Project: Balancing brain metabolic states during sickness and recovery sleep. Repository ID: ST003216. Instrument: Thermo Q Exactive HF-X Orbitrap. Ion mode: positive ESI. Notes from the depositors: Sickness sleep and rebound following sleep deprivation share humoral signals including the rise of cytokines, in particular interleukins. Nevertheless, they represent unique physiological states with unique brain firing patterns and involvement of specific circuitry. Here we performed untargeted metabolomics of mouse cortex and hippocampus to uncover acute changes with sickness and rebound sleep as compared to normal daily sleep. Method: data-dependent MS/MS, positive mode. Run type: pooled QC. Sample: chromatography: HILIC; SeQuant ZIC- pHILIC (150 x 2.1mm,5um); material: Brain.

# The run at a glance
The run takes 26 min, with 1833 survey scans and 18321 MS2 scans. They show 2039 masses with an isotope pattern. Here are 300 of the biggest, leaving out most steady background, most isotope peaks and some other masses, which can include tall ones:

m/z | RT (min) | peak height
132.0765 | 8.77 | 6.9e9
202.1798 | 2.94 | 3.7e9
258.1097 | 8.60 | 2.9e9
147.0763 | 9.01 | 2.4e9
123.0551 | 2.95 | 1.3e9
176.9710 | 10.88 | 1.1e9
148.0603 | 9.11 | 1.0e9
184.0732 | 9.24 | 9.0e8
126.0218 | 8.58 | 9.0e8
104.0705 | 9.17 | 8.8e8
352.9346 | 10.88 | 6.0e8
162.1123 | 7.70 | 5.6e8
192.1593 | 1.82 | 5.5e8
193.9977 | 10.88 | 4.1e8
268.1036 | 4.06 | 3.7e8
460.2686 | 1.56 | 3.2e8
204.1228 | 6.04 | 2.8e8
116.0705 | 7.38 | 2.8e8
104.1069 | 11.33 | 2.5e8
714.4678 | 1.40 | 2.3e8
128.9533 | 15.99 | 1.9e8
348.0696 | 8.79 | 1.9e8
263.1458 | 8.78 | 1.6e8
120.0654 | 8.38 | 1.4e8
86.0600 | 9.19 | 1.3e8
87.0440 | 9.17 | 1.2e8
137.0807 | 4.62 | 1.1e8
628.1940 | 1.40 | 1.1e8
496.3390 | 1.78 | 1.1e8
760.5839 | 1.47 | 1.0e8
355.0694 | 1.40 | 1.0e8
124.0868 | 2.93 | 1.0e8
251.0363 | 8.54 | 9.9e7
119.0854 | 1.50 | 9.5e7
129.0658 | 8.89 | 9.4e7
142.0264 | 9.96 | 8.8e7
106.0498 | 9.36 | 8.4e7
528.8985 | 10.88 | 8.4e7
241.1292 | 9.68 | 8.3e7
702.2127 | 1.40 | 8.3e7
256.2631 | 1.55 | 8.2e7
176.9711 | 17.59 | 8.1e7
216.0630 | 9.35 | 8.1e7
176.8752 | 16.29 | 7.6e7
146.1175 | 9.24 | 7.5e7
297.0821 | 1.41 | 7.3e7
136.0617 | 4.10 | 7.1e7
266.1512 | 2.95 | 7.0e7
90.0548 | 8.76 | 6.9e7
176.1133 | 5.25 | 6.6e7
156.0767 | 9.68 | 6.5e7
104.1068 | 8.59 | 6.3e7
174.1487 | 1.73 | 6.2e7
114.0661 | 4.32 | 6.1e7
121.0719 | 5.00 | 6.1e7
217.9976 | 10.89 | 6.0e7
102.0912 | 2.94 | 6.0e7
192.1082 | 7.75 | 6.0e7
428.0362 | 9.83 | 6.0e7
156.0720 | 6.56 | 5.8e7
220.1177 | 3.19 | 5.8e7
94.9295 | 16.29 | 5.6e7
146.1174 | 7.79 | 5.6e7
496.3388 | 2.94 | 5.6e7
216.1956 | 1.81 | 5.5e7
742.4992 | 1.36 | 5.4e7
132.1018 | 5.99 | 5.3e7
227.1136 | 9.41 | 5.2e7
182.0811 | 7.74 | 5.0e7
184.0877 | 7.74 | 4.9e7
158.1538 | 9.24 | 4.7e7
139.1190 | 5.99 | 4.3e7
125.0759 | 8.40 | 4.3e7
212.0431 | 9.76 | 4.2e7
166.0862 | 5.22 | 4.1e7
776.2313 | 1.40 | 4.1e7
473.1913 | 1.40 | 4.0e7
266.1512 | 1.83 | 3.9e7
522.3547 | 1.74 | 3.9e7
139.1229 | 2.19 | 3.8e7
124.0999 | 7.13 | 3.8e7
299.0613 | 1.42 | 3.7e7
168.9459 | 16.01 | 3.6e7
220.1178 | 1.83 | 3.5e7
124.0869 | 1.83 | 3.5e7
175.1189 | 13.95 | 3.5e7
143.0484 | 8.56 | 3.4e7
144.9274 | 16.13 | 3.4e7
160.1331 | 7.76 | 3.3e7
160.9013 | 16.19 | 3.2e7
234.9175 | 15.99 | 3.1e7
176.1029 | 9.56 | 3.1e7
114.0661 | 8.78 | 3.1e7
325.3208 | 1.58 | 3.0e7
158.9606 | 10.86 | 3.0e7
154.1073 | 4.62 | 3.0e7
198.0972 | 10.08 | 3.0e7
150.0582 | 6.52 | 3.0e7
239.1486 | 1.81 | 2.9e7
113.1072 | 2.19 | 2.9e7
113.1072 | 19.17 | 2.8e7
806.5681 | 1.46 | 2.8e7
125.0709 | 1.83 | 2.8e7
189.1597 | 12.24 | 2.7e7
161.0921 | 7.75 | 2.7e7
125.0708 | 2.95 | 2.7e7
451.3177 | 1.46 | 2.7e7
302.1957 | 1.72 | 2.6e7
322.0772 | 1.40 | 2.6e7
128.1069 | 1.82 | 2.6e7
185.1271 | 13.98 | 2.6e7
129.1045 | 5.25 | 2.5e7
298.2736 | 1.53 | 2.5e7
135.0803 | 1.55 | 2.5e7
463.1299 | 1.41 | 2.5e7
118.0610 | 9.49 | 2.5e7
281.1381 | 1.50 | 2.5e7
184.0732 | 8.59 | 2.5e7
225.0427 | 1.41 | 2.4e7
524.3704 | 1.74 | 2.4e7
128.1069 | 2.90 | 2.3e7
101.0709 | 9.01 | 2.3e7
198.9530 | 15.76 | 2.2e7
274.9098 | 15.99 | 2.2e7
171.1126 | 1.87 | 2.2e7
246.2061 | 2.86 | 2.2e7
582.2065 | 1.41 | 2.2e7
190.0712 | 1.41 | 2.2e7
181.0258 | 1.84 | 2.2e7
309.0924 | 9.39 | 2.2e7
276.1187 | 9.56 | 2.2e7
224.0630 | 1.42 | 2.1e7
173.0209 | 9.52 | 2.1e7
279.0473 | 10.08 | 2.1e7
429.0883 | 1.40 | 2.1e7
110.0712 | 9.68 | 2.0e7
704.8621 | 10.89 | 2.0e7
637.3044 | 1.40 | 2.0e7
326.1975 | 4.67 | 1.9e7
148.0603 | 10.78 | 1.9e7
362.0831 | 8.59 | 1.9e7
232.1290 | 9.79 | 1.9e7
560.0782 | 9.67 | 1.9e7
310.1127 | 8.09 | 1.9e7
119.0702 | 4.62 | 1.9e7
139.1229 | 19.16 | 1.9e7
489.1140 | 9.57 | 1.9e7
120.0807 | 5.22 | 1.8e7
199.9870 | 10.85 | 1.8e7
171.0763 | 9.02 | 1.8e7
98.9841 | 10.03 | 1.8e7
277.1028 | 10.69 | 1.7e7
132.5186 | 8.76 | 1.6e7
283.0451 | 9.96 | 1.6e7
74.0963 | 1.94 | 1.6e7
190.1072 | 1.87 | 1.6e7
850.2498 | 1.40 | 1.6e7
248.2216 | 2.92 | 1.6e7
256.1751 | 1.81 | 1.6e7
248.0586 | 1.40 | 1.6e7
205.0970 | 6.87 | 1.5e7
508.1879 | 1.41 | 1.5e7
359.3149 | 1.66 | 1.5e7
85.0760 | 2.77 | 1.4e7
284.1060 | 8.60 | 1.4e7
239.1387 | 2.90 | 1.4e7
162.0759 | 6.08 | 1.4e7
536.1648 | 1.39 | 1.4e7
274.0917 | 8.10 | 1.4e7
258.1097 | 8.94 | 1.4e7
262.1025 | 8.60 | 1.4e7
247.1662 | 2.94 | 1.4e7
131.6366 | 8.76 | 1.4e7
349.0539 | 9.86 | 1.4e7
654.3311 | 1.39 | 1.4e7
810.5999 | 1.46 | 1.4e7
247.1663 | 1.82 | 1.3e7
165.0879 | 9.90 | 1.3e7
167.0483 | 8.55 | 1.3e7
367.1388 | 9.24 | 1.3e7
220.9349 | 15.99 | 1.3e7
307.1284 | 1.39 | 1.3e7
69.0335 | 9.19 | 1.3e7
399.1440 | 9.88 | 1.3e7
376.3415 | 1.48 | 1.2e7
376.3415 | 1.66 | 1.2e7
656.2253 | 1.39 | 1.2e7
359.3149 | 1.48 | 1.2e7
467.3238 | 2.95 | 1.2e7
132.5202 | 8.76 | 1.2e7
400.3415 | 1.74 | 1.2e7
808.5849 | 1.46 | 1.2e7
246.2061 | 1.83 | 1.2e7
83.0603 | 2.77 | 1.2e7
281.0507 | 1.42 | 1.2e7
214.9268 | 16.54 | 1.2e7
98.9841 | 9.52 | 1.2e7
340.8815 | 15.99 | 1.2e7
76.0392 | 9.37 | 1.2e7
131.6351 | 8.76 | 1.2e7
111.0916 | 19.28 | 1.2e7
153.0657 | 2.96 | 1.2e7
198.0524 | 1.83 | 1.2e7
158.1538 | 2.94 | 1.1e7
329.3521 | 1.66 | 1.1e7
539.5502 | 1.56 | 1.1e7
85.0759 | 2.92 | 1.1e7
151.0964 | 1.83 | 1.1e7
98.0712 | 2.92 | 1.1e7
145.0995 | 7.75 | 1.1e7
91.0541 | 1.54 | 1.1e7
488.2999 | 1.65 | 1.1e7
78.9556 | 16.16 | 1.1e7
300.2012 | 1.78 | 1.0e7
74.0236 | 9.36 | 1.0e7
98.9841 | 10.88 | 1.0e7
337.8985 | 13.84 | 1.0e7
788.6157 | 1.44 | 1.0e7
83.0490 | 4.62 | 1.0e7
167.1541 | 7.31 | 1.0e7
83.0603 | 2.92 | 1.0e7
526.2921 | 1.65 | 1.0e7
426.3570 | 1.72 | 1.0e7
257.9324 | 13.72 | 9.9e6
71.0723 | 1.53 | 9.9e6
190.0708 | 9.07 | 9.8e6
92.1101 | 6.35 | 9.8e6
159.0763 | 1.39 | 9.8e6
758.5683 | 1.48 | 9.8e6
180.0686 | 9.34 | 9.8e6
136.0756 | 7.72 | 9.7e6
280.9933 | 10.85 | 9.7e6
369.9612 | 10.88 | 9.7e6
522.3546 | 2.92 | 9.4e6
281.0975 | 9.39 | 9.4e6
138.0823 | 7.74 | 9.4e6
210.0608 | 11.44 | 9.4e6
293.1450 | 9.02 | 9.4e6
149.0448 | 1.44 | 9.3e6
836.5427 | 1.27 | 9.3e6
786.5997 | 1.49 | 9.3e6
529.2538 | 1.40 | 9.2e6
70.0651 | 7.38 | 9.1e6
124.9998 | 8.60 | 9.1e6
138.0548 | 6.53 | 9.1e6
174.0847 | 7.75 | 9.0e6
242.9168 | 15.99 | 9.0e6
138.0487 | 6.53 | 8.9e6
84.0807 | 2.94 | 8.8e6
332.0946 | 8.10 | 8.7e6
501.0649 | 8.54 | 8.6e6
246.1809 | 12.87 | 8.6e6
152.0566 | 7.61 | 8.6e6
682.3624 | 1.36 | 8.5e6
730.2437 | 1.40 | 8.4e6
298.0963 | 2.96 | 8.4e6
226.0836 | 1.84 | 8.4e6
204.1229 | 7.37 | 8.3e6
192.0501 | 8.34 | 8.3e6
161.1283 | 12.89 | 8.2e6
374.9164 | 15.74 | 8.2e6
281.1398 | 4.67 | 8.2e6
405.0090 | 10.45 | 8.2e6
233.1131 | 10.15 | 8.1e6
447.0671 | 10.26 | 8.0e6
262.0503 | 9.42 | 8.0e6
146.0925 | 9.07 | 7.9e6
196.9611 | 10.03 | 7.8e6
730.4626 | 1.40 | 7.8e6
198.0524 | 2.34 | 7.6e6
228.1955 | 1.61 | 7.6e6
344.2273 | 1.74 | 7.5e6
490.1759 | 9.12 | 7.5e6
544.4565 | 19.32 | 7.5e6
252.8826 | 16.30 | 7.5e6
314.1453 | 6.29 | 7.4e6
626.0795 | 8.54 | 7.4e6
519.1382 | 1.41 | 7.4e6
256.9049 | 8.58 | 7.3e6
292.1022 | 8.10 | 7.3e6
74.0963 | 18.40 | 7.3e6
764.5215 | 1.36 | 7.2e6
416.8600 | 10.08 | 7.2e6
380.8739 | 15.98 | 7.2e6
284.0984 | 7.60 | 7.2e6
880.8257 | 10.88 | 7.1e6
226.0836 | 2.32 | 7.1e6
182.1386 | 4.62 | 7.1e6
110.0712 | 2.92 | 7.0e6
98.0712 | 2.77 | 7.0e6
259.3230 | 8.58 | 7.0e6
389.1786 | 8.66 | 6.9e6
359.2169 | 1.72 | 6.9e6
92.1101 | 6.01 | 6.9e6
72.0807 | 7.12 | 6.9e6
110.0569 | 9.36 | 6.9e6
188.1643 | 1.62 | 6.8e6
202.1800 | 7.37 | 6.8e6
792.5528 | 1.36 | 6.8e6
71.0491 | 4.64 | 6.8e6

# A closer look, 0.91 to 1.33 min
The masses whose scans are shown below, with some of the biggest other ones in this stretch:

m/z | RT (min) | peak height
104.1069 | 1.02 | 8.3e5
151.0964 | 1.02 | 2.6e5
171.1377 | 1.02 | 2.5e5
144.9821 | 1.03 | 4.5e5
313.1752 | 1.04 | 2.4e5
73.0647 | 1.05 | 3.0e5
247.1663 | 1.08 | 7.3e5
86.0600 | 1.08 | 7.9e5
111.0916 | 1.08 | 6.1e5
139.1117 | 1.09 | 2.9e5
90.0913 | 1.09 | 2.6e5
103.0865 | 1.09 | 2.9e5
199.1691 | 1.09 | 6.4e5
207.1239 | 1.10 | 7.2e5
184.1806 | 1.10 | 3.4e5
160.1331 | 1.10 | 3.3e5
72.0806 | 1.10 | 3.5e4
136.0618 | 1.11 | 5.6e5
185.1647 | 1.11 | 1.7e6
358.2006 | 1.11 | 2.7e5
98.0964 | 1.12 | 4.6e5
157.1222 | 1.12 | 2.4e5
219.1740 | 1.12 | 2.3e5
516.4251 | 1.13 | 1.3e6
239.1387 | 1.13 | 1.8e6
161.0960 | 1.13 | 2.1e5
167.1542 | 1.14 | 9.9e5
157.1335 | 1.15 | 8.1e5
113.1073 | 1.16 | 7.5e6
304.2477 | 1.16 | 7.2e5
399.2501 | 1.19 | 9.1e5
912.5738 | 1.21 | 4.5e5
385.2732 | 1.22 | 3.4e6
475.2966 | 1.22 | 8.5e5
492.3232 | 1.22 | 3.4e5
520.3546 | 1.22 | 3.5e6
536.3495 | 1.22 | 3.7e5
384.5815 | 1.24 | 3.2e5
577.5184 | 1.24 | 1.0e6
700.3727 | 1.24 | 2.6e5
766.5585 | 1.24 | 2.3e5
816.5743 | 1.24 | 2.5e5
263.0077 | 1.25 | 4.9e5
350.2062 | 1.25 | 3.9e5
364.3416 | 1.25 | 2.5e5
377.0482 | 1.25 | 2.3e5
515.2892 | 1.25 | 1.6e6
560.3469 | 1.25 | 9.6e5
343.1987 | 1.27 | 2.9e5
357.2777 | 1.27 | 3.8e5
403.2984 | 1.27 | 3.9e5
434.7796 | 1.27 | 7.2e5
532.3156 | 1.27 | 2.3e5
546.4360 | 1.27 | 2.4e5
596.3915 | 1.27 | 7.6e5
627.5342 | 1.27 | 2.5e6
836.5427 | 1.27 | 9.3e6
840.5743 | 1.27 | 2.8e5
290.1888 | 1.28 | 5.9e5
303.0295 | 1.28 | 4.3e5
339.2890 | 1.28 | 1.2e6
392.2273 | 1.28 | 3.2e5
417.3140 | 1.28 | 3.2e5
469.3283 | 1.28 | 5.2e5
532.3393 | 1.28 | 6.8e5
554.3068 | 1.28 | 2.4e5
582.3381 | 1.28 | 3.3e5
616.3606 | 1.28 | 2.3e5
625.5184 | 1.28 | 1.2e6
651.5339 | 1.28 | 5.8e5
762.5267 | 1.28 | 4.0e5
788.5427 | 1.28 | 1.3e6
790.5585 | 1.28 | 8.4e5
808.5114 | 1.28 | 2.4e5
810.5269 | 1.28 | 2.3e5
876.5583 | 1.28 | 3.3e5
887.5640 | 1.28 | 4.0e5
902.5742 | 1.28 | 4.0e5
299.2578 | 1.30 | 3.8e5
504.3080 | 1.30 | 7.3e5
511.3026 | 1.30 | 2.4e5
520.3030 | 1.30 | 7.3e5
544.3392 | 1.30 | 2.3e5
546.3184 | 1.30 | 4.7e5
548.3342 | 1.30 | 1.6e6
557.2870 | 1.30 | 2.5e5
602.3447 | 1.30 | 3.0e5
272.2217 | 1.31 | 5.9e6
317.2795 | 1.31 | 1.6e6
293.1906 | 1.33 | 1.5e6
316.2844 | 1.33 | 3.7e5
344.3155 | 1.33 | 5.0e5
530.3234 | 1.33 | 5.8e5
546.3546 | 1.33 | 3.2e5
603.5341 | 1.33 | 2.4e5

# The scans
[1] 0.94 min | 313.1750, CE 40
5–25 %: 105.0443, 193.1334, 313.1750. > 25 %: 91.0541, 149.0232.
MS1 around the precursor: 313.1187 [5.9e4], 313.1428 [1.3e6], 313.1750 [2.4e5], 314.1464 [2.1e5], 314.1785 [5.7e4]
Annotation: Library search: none. Candidate ion formulas, none certain: C15H25N2O5+, score 0.79. The first would be C15H24N2O5 as [M+H]+. Assuming C15H25N2O5+: fragment formulas: 193.1334 C11H17N2O+, 149.0232 C8H5O3+, 105.0443 C6H5N2+, 91.0541 C7H7+. The spectrum may be mixed.

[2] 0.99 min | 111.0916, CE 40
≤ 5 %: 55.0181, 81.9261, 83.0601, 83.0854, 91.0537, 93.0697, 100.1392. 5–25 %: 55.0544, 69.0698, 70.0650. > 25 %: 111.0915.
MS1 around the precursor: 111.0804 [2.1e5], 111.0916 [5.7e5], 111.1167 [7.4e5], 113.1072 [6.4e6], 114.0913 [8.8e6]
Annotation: Ion formula C6H11N2+; adduct and structure open.
Assigned peaks: m/z 55.0544 C4H7+ (C2H4N2 lost) | m/z 69.0698 C5H9+ (CH2N2 lost) | m/z 70.0650 C4H8N+ (C2H3N lost) | m/z 83.0601 C4H7N2+ (C2H4 lost) | m/z 111.0915 C6H11N2+ precursor

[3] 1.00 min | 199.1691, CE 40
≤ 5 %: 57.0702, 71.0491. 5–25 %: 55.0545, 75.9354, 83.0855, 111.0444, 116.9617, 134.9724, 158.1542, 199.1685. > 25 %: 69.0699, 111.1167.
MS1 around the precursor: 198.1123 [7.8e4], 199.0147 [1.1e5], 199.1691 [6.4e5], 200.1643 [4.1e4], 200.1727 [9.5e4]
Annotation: Ion formula C12H23O2+; adduct and structure open.
Assigned peaks: m/z 55.0545 C4H7+ | m/z 57.0702 C4H9+ | m/z 69.0699 C5H9+ | m/z 71.0491 C4H7O+ | m/z 83.0855 C6H11+ | m/z 111.1167 C8H15+ (C4H8O2 lost) | m/z 199.1685 C12H23O2+ precursor

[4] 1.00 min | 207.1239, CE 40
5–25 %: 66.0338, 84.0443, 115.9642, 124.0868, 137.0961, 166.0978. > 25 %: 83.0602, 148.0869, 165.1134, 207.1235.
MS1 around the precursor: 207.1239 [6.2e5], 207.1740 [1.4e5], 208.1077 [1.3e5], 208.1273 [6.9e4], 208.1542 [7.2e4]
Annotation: Ion formula C10H15N4O+; adduct and structure open.
Assigned peaks: m/z 66.0338 C4H4N+ | m/z 83.0602 C4H7N2+ | m/z 84.0443 C4H6NO+ | m/z 124.0868 C6H10N3+ (C4H5NO lost) | m/z 148.0869 C8H10N3+ (C2H5NO lost) | m/z 165.1134 C8H13N4+ (C2H2O lost) | m/z 166.0978 C8H12N3O+ (C2H3N lost) | m/z 207.1235 C10H15N4O+ precursor

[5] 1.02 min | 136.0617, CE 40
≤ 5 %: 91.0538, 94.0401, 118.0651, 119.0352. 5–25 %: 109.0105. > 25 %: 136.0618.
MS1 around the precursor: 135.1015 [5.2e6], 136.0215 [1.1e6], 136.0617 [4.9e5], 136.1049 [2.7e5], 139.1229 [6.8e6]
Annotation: Ion formula C5H6N5+; adduct and structure open. The spectrum may be mixed.

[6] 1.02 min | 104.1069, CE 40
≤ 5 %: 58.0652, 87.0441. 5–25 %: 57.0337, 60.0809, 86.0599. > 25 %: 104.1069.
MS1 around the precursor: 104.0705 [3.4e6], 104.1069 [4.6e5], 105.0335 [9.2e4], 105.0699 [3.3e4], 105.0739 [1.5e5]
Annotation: Ion formula C5H14NO+; adduct and structure open. Class: Organonitrogen compounds. The spectrum may be mixed.
Assigned peaks: m/z 57.0337 C3H5O+ | m/z 58.0652 C3H8N+ (C2H6O lost) | m/z 60.0809 C3H10N+ (C2H4O lost) | m/z 104.1069 C5H14NO+ precursor

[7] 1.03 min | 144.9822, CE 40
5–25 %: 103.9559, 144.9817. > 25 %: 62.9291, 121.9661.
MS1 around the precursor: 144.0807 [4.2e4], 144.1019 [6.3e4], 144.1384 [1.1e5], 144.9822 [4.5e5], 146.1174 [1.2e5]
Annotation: Reads as inorganic or metal-containing ion.

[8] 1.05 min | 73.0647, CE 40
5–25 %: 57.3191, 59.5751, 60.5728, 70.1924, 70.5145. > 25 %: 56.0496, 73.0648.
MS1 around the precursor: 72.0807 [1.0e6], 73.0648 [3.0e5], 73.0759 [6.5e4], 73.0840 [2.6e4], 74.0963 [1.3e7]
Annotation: Ion formula C4H9O+; adduct and structure open. A better scan would help confirm this.

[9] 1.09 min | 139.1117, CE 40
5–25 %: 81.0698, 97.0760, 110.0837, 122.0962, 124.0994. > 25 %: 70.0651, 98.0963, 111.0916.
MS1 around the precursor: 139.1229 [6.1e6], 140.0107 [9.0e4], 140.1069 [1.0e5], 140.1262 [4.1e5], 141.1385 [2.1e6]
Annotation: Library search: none. No formula scored well. Low-mass fragments fit 111.0916 C6H11N2+, 98.0963 C6H12N+, 97.0760 C5H9N2+, 81.0698 C6H9+, 70.0651 C4H8N+. The spectrum may be mixed.

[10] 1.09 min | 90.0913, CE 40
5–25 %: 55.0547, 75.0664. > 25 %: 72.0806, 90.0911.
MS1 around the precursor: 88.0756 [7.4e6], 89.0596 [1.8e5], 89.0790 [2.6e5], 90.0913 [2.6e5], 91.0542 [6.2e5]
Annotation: Ion C4H12NO+, likely [M+H]+ of C4H11NO; structure open.
Possible structures for C4H11NO [M+H]+ (probability): Dimethylethanolamine, CN(C)CCO: 41% | 2-(ethylamino)ethanol, CCNCCO: 7% | propan-2-yloxymethanamine, CC(C)OCN: 7% | none of these: 45%
Assigned peaks: m/z 55.0547 C4H7+ (H2O + NH3 lost) | m/z 72.0806 C4H10N+ (H2O lost) | m/z 90.0911 C4H12NO+ precursor

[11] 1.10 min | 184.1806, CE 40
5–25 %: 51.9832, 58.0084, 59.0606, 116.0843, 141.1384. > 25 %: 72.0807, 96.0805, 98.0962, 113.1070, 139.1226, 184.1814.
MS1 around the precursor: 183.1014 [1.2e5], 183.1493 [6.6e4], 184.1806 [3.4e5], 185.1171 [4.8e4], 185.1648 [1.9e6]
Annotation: Ion formula C10H22N3+; adduct and structure open.
Possible structures for C10H21N3 [M+H]+ (probability): N'-(3,4,5,6-tetrahydro-2H-azepin-7-yl)butane-1,4-diamine, NCCCCNC1=NCCCCC1: 10% | none of these: 90%
Assigned peaks: m/z 59.0606 C2H7N2+ | m/z 72.0807 C4H10N+ | m/z 96.0805 C6H10N+ (C4H12N2 lost) | m/z 98.0962 C6H12N+ (C4H10N2 lost) | m/z 113.1070 C6H13N2+ (C4H9N lost) | m/z 139.1226 C8H15N2+ (C2H7N lost) | m/z 141.1384 C8H17N2+ (C2H5N lost) | m/z 184.1814 C10H22N3+ precursor

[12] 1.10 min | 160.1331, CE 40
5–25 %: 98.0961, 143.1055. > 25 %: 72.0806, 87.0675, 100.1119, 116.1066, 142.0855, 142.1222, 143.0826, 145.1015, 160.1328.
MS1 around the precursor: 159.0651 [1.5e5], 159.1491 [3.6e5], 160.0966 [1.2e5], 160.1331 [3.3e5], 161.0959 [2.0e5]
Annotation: Ion formula C8H18NO2+; adduct and structure open.
Assigned peaks: m/z 72.0806 C4H10N+ (C4H8O2 lost) | m/z 98.0961 C6H12N+ (C2H6O2 lost) | m/z 100.1119 C6H14N+ (C2H4O2 lost) | m/z 116.1066 C6H14NO+ (C2H4O lost) | m/z 142.1222 C8H16NO+ (H2O lost) | m/z 143.1055 C8H15O2+ (NH3 lost) | m/z 160.1328 C8H18NO2+ precursor

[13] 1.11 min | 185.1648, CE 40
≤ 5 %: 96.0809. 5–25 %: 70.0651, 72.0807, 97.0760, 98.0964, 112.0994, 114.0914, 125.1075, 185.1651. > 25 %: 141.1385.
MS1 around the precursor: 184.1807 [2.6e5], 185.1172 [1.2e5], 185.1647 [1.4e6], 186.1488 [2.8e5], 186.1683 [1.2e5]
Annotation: Ion formula C10H21N2O+; adduct and structure open.
Assigned peaks: m/z 70.0651 C4H8N+ | m/z 72.0807 C4H10N+ | m/z 96.0809 C6H10N+ (C4H11NO lost) | m/z 97.0760 C5H9N2+ (C5H12O lost) | m/z 98.0964 C6H12N+ (C4H9NO lost) | m/z 114.0914 C6H12NO+ (C4H9N lost) | m/z 125.1075 C7H13N2+ (C3H8O lost) | m/z 141.1385 C8H17N2+ (C2H4O lost) | m/z 185.1651 C10H21N2O+ precursor

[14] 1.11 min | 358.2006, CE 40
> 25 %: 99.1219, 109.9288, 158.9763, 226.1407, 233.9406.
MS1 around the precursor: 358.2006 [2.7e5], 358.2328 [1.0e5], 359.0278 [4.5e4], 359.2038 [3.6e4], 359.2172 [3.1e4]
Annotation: Tentative composition C21H28NO4+. Much of the strong signal is not assigned to this ion.

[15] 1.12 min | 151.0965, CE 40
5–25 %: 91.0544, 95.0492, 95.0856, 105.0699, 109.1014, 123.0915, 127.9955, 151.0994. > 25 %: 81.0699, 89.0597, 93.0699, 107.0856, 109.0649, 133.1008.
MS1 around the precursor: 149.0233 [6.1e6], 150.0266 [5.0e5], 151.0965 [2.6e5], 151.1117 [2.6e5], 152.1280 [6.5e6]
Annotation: Ion C6H15O4+, likely [M+H]+ of C6H14O4; structure open. Much of the strong signal is not assigned to this ion. The spectrum may be mixed.

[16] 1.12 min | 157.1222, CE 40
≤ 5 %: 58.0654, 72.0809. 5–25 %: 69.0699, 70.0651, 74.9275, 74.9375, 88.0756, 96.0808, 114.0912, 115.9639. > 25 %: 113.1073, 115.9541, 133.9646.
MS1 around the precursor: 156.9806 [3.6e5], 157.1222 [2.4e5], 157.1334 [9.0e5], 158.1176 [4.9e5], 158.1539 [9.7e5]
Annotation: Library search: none. No formula scored well. Low-mass fragments fit 114.0912 C6H12NO+, 113.1073 C6H13N2+, 96.0808 C6H10N+, 88.0756 C4H10NO+, 69.0699 C5H9+. The spectrum may be mixed.

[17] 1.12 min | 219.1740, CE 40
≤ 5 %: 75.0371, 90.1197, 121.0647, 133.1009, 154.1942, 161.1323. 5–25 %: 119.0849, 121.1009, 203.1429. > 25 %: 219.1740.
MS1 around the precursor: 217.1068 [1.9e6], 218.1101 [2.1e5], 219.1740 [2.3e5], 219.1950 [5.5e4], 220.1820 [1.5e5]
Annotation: Ion formula C15H23O+; adduct and structure open.
Assigned peaks: m/z 119.0849 C9H11+ | m/z 121.0647 C8H9O+ (C7H14 lost) | m/z 121.1009 C9H13+ (C6H10O lost) | m/z 133.1009 C10H13+ (C5H10O lost) | m/z 161.1323 C12H17+ (C3H6O lost) | m/z 203.1429 C14H19O+ (CH4 lost) | m/z 219.1740 C15H23O+ precursor

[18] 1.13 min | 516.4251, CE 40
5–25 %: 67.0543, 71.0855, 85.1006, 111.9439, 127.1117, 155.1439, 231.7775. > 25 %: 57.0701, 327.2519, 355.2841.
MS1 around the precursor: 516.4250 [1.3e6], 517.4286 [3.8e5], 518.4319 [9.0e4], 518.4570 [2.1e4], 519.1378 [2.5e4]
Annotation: Ion formula C29H58NO6+; adduct and structure open. Class: Glycerolipids.
Assigned peaks: m/z 57.0701 C4H9+ | m/z 67.0543 C5H7+ | m/z 71.0855 C5H11+ | m/z 85.1006 C6H13+ | m/z 127.1117 C8H15O+ | m/z 327.2519 C19H35O4+ | m/z 355.2841 C21H39O4+

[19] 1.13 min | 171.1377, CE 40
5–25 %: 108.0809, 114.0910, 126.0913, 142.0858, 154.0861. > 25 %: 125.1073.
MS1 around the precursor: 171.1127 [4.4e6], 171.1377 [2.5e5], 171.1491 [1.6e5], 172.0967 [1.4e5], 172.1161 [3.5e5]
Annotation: Tentative composition C10H19O2+. The spectrum may be mixed.

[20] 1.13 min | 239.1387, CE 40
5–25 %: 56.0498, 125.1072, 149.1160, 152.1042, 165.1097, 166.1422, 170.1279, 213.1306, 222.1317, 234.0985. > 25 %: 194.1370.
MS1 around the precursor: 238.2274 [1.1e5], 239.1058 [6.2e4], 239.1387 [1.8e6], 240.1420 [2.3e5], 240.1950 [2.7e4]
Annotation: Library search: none. No formula scored well. Low-mass fragments fit 125.1072 C7H13N2+, 56.0498 C3H6N+.

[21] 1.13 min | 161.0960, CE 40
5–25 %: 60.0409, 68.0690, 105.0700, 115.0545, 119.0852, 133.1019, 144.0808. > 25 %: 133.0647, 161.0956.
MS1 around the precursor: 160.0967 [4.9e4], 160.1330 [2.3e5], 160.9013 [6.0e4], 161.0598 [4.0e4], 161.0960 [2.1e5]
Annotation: Ion formula C11H13O+; adduct and structure open.
Assigned peaks: m/z 105.0700 C8H9+ (C3H4O lost) | m/z 115.0545 C9H7+ (C2H6O lost) | m/z 119.0852 C9H11+ (C2H2O lost) | m/z 133.0647 C9H9O+ (C2H4 lost) | m/z 133.1019 C10H13+ (CO lost) | m/z 161.0956 C11H13O+ precursor

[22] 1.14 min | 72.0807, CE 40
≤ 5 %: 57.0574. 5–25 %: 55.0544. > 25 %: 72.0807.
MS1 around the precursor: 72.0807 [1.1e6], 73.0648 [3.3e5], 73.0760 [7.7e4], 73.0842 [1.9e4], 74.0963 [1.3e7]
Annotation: Ion formula C4H10N+; adduct and structure open.
Assigned peaks: m/z 55.0544 C4H7+ (NH3 lost) | m/z 72.0807 C4H10N+ precursor

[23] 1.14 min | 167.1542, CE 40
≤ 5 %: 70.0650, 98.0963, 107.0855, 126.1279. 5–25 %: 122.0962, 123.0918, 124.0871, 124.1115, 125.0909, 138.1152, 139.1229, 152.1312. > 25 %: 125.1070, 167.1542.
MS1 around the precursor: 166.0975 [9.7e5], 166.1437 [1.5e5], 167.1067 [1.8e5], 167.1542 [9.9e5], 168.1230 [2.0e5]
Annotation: Ion formula C10H19N2+; adduct and structure open.
Assigned peaks: m/z 70.0650 C4H8N+ (C6H11N lost) | m/z 98.0963 C6H12N+ (C4H7N lost) | m/z 107.0855 C8H11+ (C2H8N2 lost) | m/z 122.0962 C8H12N+ (C2H7N lost) | m/z 123.0918 C7H11N2+ (C3H8 lost) | m/z 124.1115 C8H14N+ (C2H5N lost) | m/z 125.1070 C7H13N2+ (C3H6 lost) | m/z 126.1279 C8H16N+ (C2H3N lost) | m/z 139.1229 C8H15N2+ (C2H4 lost) | m/z 167.1542 C10H19N2+ precursor

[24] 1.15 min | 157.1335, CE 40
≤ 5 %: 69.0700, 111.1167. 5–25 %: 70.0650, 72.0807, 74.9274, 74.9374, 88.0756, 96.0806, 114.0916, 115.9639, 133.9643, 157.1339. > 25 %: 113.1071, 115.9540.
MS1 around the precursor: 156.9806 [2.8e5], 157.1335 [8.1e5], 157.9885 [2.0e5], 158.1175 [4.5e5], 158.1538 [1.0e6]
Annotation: Ion formula C8H17N2O+; adduct and structure open.
Assigned peaks: m/z 69.0700 C5H9+ (C3H8N2O lost) | m/z 70.0650 C4H8N+ (C4H9NO lost) | m/z 72.0807 C4H10N+ (C4H7NO lost) | m/z 88.0756 C4H10NO+ (C4H7N lost) | m/z 96.0806 C6H10N+ (C2H7NO lost) | m/z 113.1071 C6H13N2+ (C2H4O lost) | m/z 114.0916 C6H12NO+ (C2H5N lost) | m/z 157.1339 C8H17N2O+ precursor

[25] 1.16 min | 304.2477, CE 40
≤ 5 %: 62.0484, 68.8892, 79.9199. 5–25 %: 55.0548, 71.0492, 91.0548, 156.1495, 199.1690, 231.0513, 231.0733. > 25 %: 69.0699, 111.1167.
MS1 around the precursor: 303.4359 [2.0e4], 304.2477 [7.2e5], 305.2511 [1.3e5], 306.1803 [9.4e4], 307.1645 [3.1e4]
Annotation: Likely 2,2,4-Trimethyl-1,3-pentadienol diisobutyrate, CC(C)C(=O)OCC(C)(C)C(OC(=O)C(C)C)C(C)C or a close isomer (C16H30O4, [M+NH4]+). Class: Carboxylic acids and derivatives.
Possible structures for C16H30O4 [M+NH4]+ (probability): 2,2,4-Trimethyl-1,3-pentadienol diisobutyrate, CC(C)C(=O)OCC(C)(C)C(OC(=O)C(C)C)C(C)C: 44% | none of these: 56%
Assigned peaks: m/z 55.0548 C4H7+ | m/z 69.0699 C5H9+ | m/z 71.0492 C4H7O+ | m/z 91.0548 C7H7+ | m/z 111.1167 C8H15+ | m/z 199.1690 C12H23O2+

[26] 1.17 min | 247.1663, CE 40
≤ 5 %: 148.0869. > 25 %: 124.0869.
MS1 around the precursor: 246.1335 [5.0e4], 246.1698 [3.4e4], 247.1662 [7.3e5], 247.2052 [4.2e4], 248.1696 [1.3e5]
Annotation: Tentative composition C12H19N6+.
Assigned peaks: m/z 124.0869 C6H10N3+ | m/z 148.0869 C8H10N3+ (C4H9N3 lost)

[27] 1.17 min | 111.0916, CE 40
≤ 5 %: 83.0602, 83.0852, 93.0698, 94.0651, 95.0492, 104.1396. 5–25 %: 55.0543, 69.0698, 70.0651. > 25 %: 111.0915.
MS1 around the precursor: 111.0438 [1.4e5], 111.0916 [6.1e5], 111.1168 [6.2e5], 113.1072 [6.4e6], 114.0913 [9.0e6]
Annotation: Ion formula C6H11N2+; adduct and structure open.
Assigned peaks: m/z 55.0543 C4H7+ (C2H4N2 lost) | m/z 69.0698 C5H9+ (CH2N2 lost) | m/z 70.0651 C4H8N+ (C2H3N lost) | m/z 83.0602 C4H7N2+ (C2H4 lost) | m/z 94.0651 C6H8N+ (NH3 lost) | m/z 111.0915 C6H11N2+ precursor

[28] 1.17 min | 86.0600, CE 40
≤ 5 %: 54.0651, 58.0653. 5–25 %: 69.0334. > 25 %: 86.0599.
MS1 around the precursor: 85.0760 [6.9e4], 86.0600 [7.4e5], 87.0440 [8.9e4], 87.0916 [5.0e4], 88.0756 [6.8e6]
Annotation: Ion C4H8NO+, likely [M+H]+ of C4H7NO; structure open.
Possible structures for C4H7NO [M+H]+ (probability): Methacrylamide, C=C(C)C(N)=O: 36% | 3-methyl-2H-oxet-2-amine, CC1=COC1N: 6% | 2-(aminomethyl)prop-2-enal, C=C(C=O)CN: 5% | cyclopropanecarboxamide, NC(=O)C1CC1: 3% | none of these: 50%
Assigned peaks: m/z 58.0653 C3H8N+ (CO lost) | m/z 69.0334 C4H5O+ (NH3 lost) | m/z 86.0599 C4H8NO+ precursor

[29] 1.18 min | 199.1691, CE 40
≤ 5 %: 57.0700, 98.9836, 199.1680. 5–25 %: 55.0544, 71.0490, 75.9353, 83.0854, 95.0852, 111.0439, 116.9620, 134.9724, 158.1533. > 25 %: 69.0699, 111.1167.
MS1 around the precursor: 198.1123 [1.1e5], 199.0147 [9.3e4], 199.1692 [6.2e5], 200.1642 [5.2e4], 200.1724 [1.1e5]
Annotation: Ion formula C12H23O2+; adduct and structure open. May be an in-source fragment.
Assigned peaks: m/z 55.0544 C4H7+ | m/z 57.0700 C4H9+ | m/z 69.0699 C5H9+ | m/z 71.0490 C4H7O+ | m/z 83.0854 C6H11+ | m/z 95.0852 C7H11+ | m/z 111.1167 C8H15+ (C4H8O2 lost) | m/z 199.1680 C12H23O2+ precursor

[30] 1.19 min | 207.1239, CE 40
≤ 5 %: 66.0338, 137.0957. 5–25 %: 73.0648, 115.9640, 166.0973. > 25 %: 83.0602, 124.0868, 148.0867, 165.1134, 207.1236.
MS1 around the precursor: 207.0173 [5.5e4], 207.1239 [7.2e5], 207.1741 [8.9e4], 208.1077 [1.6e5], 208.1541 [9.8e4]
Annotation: Ion formula C10H15N4O+; adduct and structure open.
Assigned peaks: m/z 66.0338 C4H4N+ | m/z 73.0648 C4H9O+ | m/z 83.0602 C4H7N2+ | m/z 124.0868 C6H10N3+ (C4H5NO lost) | m/z 148.0867 C8H10N3+ (C2H5NO lost) | m/z 165.1134 C8H13N4+ (C2H2O lost) | m/z 166.0973 C8H12N3O+ (C2H3N lost) | m/z 207.1236 C10H15N4O+ precursor

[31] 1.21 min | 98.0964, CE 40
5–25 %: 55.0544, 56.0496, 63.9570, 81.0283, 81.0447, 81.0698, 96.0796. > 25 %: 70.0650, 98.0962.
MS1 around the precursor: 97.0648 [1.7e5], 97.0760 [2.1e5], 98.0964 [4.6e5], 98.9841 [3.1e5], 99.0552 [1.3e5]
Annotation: Ion formula C6H12N+; adduct and structure open.
Assigned peaks: m/z 55.0544 C4H7+ (C2H5N lost) | m/z 56.0496 C3H6N+ (C3H6 lost) | m/z 70.0650 C4H8N+ (C2H4 lost) | m/z 81.0698 C6H9+ (NH3 lost) | m/z 98.0962 C6H12N+ precursor

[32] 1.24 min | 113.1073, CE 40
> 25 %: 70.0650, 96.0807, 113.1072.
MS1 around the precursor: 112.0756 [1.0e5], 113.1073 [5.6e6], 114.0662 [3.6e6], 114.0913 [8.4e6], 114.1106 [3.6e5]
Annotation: Ion C6H13N2+, likely [M+H]+ of C6H12N2; structure open.
Assigned peaks: m/z 70.0650 C4H8N+ (C2H5N lost) | m/z 96.0807 C6H10N+ (NH3 lost) | m/z 113.1072 C6H13N2+ precursor

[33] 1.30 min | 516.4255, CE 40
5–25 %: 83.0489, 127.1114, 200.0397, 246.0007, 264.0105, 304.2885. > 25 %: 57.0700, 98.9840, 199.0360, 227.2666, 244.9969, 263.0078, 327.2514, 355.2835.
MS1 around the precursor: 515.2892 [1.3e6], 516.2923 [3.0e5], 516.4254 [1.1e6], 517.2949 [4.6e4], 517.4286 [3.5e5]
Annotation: Ion C29H58NO6+, likely [M+NH4]+ of C29H54O6; structure open.

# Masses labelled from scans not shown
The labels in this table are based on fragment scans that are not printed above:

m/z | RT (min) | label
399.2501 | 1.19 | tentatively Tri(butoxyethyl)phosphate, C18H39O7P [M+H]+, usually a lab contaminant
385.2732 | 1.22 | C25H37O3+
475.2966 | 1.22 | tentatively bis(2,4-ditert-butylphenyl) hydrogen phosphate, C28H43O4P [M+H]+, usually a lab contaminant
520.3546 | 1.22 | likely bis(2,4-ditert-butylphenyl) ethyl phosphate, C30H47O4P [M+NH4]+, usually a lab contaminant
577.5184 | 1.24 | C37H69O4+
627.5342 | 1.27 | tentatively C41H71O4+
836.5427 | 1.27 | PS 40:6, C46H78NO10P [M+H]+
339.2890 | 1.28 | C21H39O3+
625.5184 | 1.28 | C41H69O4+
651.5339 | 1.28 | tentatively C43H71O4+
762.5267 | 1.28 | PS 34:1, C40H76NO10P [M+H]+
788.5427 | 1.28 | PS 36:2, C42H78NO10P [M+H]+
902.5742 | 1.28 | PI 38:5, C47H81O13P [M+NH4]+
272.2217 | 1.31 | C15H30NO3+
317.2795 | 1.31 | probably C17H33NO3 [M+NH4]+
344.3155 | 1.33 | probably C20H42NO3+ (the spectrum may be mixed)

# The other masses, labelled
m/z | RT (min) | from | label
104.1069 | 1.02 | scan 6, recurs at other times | C5H14NO+ (the spectrum may be mixed) (perhaps background, or a peak's tail)
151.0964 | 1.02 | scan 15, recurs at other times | probably C6H14O4 [M+H]+ (the spectrum may be mixed) (perhaps background, or a peak's tail)
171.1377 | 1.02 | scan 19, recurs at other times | tentatively C10H19O2+ (the spectrum may be mixed) (perhaps background, or a peak's tail)
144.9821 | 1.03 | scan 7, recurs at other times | probably an inorganic or metal-containing ion (perhaps background, or a peak's tail)
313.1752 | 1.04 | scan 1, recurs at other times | no label (perhaps background, or a peak's tail)
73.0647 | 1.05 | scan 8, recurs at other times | probably C4H9O+ (perhaps background, or a peak's tail)
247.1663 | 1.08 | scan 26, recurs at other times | tentatively C12H19N6+ (perhaps background, or a peak's tail)
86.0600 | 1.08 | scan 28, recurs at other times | probably C4H7NO [M+H]+ (perhaps background, or a peak's tail)
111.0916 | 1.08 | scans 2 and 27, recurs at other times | C6H11N2+ (perhaps background, or a peak's tail)
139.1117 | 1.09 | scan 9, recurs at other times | no label (perhaps background, or a peak's tail)
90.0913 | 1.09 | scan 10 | probably C4H11NO [M+H]+
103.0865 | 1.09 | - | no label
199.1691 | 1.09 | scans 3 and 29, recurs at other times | C12H23O2+ (perhaps background, or a peak's tail)
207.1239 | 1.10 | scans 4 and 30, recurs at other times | C10H15N4O+ (perhaps background, or a peak's tail)
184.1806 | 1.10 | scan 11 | C10H22N3+
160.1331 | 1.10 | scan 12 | C8H18NO2+
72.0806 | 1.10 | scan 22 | C4H10N+
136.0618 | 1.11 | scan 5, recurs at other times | probably C5H6N5+ (the spectrum may be mixed) (perhaps background, or a peak's tail)
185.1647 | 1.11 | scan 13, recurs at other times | C10H21N2O+ (perhaps background, or a peak's tail)
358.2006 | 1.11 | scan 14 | tentatively C21H28NO4+ (the spectrum may be mixed)
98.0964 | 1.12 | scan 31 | C6H12N+
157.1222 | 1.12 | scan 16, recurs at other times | no label (perhaps background, or a peak's tail)
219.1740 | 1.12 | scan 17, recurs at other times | C15H23O+ (perhaps background, or a peak's tail)
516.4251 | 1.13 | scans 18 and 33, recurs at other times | probably C29H54O6 [M+NH4]+ (perhaps background, or a peak's tail)
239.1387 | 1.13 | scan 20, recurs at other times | no label (perhaps background, or a peak's tail)
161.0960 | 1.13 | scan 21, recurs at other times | C11H13O+ (perhaps background, or a peak's tail)
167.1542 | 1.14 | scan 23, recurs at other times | C10H19N2+ (perhaps background, or a peak's tail)
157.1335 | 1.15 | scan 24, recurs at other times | C8H17N2O+ (perhaps background, or a peak's tail)
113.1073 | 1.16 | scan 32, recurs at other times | probably C6H12N2 [M+H]+ (perhaps background, or a peak's tail)
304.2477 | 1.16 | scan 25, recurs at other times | likely 2,2,4-Trimethyl-1,3-pentadienol diisobutyrate or an isomer, C16H30O4 [M+NH4]+, usually a lab contaminant (perhaps background, or a peak's tail)
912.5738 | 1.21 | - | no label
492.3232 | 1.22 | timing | probably [M+NH4]+ of the molecule that gives 475.2966 (C28H43O4P), usually a lab contaminant
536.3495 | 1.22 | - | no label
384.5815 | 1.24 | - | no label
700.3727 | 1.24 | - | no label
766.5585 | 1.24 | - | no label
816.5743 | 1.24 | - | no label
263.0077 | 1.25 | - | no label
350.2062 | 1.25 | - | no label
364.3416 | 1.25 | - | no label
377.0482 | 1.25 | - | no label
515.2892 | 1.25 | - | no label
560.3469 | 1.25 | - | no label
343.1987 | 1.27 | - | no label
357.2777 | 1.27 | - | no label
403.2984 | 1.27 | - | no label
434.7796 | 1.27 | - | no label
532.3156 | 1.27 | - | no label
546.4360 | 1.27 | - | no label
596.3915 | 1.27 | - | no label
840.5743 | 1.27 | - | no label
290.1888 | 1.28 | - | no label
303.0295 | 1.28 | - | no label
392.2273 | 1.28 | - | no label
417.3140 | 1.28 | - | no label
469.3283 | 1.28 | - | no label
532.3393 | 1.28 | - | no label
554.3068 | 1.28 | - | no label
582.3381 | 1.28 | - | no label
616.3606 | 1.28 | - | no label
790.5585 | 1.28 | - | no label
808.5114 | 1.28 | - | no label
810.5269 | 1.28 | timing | probably [M+Na]+ of the molecule that gives 788.5427 (PS 36:2)
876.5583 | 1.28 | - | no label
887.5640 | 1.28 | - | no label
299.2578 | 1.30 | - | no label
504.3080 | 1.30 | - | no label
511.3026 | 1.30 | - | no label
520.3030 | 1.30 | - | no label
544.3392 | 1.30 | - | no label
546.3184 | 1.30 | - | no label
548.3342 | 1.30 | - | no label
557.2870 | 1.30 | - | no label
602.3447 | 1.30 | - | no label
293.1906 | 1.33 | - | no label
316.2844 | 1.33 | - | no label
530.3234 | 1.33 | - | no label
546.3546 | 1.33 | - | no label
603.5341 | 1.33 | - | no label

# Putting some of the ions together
- At 1.22 min, 2 masses probably come from one molecule, tentatively bis(2,4-ditert-butylphenyl) hydrogen phosphate (C28H43O4P), usually a lab contaminant: 475.2966 [M+H]+ and 492.3232 [M+NH4]+.
- At 1.28 min, 2 masses probably come from one molecule, PS 36:2 (C42H78NO10P): 788.5427 [M+H]+ and 810.5269 [M+Na]+.